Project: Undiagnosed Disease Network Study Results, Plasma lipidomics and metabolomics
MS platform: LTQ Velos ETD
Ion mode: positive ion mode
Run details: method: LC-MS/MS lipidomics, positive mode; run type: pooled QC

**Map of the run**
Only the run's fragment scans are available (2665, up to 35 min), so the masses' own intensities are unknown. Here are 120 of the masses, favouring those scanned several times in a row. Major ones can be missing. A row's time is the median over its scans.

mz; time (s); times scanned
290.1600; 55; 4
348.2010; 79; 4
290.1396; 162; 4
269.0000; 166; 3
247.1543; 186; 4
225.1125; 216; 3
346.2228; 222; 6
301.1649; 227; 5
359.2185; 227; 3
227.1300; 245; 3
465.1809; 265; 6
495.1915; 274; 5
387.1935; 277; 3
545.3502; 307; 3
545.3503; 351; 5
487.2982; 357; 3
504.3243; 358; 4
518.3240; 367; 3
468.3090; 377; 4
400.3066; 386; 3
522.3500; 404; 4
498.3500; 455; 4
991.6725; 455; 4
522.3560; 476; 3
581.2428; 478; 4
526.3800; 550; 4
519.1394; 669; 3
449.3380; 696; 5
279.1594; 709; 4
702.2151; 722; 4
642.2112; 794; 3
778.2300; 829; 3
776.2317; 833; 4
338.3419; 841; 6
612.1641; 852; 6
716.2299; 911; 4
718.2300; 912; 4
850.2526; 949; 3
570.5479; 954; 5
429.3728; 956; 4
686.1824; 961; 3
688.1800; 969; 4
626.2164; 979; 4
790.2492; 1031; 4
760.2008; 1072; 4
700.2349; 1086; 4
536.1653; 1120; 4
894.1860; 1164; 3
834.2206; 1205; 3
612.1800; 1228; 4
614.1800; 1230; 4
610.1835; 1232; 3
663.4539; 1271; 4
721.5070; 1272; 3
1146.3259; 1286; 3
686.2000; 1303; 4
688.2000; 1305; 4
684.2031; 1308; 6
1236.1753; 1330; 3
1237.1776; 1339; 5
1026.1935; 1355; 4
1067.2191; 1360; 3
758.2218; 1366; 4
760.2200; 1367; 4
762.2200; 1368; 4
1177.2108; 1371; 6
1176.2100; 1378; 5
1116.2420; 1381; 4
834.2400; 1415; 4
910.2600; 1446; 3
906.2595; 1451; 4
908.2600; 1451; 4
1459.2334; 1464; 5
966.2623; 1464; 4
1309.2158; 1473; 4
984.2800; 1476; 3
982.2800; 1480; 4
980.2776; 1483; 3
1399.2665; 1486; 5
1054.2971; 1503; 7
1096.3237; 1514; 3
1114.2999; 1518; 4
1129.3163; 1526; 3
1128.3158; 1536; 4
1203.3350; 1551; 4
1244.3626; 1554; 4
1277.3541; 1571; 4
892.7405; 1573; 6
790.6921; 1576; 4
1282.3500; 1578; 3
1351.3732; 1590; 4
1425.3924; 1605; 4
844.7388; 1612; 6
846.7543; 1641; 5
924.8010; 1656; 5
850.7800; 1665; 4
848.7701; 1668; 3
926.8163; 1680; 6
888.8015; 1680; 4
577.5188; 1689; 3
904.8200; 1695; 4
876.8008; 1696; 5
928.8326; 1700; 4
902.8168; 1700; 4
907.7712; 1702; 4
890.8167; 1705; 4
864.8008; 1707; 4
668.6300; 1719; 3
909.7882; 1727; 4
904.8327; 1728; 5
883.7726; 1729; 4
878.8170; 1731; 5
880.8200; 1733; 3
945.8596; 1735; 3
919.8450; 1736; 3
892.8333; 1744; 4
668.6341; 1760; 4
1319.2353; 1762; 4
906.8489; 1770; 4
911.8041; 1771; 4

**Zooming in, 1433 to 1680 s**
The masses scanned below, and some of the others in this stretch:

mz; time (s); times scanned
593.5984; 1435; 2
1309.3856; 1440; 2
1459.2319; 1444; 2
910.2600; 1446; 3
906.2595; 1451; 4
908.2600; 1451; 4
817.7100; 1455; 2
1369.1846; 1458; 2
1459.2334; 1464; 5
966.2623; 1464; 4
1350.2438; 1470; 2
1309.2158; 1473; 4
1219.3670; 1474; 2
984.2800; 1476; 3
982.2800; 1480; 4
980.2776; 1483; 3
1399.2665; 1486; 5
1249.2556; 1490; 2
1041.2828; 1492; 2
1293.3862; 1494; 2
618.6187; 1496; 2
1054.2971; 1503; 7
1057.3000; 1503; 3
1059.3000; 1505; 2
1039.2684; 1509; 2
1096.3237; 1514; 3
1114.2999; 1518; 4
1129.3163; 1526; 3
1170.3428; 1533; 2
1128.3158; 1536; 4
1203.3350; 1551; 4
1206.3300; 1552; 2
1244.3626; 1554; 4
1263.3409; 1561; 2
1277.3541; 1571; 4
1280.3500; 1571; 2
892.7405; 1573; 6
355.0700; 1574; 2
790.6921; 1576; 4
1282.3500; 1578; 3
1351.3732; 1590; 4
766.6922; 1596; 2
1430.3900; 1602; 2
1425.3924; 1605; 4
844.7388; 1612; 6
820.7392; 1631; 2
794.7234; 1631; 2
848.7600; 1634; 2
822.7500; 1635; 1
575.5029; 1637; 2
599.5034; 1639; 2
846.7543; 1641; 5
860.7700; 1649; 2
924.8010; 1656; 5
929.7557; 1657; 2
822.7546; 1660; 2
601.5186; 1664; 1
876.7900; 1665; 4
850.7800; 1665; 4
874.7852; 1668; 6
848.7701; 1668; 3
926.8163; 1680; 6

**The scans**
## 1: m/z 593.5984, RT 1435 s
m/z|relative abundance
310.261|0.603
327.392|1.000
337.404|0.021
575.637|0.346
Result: Best ion formula, uncertain: C38H77N2O2+. A better scan would help confirm this.

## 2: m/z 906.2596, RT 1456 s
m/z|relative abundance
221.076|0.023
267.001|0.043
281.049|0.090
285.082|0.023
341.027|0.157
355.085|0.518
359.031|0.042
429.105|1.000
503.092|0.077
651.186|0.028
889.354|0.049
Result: Reads as siloxane background ion. A better scan would help confirm this. Confidence 0.93.

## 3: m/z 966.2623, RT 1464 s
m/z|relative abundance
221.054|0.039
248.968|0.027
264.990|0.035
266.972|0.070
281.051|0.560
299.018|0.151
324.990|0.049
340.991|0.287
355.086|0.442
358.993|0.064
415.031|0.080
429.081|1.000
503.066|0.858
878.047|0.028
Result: Reads as siloxane background ion. A better scan would help confirm this. Confidence 0.93.

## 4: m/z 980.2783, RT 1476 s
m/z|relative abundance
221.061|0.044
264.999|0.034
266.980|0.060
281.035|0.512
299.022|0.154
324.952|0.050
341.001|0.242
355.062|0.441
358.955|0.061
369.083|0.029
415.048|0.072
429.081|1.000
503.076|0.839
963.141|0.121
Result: Reads as siloxane background ion. A better scan would help confirm this. Confidence 0.93.

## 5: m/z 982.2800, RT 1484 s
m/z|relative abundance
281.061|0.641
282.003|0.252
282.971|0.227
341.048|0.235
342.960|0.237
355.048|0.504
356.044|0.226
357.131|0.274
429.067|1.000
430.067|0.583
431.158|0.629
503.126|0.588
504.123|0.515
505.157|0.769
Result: Best ion formula, uncertain: C43H52NO25+. A better scan would help confirm this. Confidence 0.73.
Peak formulas, by exact mass:
- 429.067 C17H17O13+

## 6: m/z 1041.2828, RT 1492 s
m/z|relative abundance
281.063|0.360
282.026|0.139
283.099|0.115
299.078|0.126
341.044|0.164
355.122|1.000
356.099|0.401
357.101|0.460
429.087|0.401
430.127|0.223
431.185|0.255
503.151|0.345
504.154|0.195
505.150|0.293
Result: Reads as siloxane background ion. A better scan would help confirm this. Confidence 0.93.

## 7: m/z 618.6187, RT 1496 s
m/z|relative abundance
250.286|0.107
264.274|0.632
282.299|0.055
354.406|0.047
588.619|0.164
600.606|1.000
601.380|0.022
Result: Tentatively the lipid Cer 41:1;O2 (C41H81NO3, [M+H-H2O]+). A better scan would help confirm this. Confidence 0.60.
Peak formulas, by exact mass:
- 600.606 C41H78NO+ (H2O lost)

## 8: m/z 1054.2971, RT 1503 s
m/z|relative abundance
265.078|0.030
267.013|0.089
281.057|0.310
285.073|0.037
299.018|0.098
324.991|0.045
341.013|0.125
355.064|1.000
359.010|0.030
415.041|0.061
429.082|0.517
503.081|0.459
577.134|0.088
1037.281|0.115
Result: Reads as siloxane background ion. A better scan would help confirm this. Confidence 0.93.

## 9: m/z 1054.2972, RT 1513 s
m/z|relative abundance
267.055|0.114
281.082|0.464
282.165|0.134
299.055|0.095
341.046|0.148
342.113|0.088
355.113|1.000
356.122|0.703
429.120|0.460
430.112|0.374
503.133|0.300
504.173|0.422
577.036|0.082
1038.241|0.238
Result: Reads as siloxane background ion. A better scan would help confirm this. Confidence 0.93.

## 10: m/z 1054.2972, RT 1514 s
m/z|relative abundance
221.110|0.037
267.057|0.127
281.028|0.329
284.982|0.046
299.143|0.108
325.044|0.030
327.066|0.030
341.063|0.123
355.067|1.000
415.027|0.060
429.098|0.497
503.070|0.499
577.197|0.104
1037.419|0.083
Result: Reads as siloxane background ion. A better scan would help confirm this. Confidence 0.93.

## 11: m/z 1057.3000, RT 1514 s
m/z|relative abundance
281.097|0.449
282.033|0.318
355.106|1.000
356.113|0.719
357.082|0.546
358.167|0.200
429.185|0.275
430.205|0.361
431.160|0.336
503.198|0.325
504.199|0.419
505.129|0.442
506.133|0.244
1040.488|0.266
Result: Reads as siloxane background ion. A better scan would help confirm this. Confidence 0.90.

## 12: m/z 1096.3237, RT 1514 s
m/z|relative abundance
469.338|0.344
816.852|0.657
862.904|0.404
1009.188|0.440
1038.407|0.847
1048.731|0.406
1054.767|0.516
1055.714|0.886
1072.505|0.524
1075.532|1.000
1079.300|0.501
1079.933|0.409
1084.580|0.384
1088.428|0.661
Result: Mass differences fit NH3 to 1079.300. Formula: undetermined. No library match.

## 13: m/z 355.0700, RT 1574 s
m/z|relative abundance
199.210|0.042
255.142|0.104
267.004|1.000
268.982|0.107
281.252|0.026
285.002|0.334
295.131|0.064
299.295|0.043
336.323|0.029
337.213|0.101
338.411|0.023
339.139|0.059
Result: Reads as siloxane background ion. A better scan would help confirm this. Confidence 0.93.

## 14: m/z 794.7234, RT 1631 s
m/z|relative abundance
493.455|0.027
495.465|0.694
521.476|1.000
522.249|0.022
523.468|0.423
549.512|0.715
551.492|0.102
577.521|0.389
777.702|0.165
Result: Best ion formula, uncertain: C49H96NO6+. Confidence 0.84. Likely class: Glycerolipids.
Peak formulas, by exact mass:
- 777.702 C49H93O6+ (NH3 lost)
- 577.521 C37H69O4+

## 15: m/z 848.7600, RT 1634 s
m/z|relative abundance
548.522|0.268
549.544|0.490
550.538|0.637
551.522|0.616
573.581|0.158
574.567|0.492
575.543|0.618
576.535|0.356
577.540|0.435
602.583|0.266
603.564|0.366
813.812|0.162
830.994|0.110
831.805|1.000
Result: Best ion formula, uncertain: C53H100NO6+. What was isolated is the M+2 isotope of that ion.

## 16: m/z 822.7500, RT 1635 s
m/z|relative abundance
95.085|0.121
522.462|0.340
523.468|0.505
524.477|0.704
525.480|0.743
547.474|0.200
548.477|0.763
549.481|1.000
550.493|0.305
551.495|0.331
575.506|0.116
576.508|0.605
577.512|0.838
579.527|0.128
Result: Best ion formula, uncertain: C51H100NO6+. A better scan would help confirm this.

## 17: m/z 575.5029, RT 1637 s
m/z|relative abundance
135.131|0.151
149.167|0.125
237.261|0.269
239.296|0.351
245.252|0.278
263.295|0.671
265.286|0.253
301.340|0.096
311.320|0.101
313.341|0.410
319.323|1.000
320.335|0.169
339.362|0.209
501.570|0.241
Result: Ion formula C37H67O4+; adduct and structure open. A better scan would help confirm this.

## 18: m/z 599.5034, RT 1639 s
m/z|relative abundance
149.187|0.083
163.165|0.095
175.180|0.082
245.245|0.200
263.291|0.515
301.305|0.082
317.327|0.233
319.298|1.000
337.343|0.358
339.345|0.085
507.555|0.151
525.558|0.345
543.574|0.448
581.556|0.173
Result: Best ion formula, uncertain: C39H67O4+.

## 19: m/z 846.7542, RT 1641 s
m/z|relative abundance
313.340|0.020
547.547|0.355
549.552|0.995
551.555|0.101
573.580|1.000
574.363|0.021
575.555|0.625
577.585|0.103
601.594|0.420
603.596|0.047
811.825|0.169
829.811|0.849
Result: Best ion formula, uncertain: C53H100NO6+.

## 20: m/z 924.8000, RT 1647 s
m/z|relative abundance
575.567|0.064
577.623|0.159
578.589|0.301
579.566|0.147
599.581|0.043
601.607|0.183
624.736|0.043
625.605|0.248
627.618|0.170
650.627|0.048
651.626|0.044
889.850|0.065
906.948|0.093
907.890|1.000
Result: Best ion formula, uncertain: C59H106NO6+. A better scan would help confirm this. Some main peaks are unassigned, so the spectrum may be mixed.

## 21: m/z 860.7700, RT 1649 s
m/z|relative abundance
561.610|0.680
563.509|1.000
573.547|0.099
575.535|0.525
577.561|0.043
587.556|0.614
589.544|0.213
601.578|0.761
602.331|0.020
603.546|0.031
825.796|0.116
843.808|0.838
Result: Ion formula C54H102NO6+; adduct and structure open. A better scan would help confirm this.

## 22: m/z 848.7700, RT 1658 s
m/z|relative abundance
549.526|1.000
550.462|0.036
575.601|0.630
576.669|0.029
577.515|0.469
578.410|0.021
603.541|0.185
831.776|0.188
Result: Ion formula C53H102NO6+; adduct and structure open. A better scan would help confirm this. Confidence 0.98.
Peak formulas, by exact mass:
- 549.526 C36H69O3+

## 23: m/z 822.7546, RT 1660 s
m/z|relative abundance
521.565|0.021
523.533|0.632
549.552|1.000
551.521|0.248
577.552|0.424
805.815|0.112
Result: Best ion formula, uncertain: C51H100NO6+. A better scan would help confirm this.

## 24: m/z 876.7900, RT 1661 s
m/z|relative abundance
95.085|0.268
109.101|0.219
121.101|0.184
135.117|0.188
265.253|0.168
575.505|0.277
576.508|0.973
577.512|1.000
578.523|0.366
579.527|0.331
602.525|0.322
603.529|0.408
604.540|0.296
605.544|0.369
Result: Best ion formula, uncertain: C55H104NO6+. What was isolated is the M+2 isotope of that ion.

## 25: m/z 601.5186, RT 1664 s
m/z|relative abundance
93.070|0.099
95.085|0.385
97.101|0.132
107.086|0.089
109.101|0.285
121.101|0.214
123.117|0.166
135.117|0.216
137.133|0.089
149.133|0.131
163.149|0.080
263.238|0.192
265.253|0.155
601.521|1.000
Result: Best ion formula, uncertain: C39H69O4+. Confidence 0.85.
Peak formulas, by exact mass:
- 601.521 C39H69O4+ precursor
- 265.253 C18H33O+
- 263.238 C18H31O+
- 163.149 C12H19+
- 149.133 C11H17+
- 137.133 C10H17+
- 135.117 C10H15+
- 123.117 C9H15+
- 121.101 C9H13+
- 109.101 C8H13+
- 107.086 C8H11+
- 97.101 C7H13+
- 95.085 C7H11+
- 93.070 C7H9+

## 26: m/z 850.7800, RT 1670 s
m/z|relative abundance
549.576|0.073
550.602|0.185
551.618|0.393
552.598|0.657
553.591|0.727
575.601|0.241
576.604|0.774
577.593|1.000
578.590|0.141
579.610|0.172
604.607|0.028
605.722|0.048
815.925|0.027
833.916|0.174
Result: Best ion formula, uncertain: C53H102NO6+. What was isolated is the M+2 isotope of that ion. Confidence 0.55.

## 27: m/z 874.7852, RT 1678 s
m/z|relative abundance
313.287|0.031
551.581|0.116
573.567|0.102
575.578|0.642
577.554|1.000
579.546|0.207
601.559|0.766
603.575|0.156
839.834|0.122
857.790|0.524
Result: Likely formula C55H100O6 ([M+NH4]+, ion C55H104NO6+). Confidence 0.80. Likely class: Glycerolipids.
Peak formulas, by exact mass:
- 601.559 C40H73O3+
- 577.554 C38H73O3+
- 575.578 C39H75O2+

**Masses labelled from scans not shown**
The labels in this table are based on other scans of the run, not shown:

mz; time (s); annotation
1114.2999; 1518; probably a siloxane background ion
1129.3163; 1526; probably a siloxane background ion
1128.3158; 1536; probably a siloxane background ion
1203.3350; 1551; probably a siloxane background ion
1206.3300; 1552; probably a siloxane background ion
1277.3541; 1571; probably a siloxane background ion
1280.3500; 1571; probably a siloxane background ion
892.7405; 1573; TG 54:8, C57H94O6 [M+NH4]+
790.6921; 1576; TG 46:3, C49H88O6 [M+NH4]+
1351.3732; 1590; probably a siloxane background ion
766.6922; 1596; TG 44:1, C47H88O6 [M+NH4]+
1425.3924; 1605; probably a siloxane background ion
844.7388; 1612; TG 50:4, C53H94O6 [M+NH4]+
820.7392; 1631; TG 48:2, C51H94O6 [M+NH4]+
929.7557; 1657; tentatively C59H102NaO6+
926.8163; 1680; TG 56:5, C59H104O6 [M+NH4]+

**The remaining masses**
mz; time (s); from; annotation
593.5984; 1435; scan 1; tentatively C38H77N2O2+
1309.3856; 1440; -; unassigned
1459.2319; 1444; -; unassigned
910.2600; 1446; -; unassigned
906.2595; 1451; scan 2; probably a siloxane background ion
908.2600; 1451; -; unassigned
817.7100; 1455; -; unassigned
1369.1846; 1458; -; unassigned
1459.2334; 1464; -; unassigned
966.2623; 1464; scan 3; probably a siloxane background ion
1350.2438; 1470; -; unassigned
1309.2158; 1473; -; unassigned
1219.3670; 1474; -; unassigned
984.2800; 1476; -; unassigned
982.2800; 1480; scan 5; tentatively C43H52NO25+
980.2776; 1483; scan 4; probably a siloxane background ion
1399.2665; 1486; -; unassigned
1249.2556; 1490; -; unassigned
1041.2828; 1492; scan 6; probably a siloxane background ion
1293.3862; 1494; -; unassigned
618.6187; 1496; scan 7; tentatively Cer 41:1;O2, C41H81NO3 [M+H-H2O]+
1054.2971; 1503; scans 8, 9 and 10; probably a siloxane background ion
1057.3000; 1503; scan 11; probably a siloxane background ion
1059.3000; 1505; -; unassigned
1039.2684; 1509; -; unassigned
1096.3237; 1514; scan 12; unassigned
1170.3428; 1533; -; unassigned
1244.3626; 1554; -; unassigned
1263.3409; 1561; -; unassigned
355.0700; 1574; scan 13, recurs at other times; probably a siloxane background ion (perhaps background, or a peak's tail)
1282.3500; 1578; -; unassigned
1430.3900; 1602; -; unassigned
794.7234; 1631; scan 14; tentatively C49H96NO6+
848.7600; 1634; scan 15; perhaps an isotope peak of C53H100NO6+
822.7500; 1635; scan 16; tentatively C51H100NO6+
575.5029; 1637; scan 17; probably C37H67O4+
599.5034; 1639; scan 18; tentatively C39H67O4+
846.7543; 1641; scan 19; tentatively C53H100NO6+
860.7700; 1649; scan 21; probably C54H102NO6+
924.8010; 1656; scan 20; tentatively C59H106NO6+ (the spectrum may be mixed)
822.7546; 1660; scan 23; tentatively C51H100NO6+
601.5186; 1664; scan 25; tentatively C39H69O4+
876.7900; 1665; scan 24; perhaps an isotope peak of C55H104NO6+
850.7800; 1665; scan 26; perhaps an isotope peak of C53H102NO6+
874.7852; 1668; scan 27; probably C55H100O6 [M+NH4]+
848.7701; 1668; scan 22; probably C53H102NO6+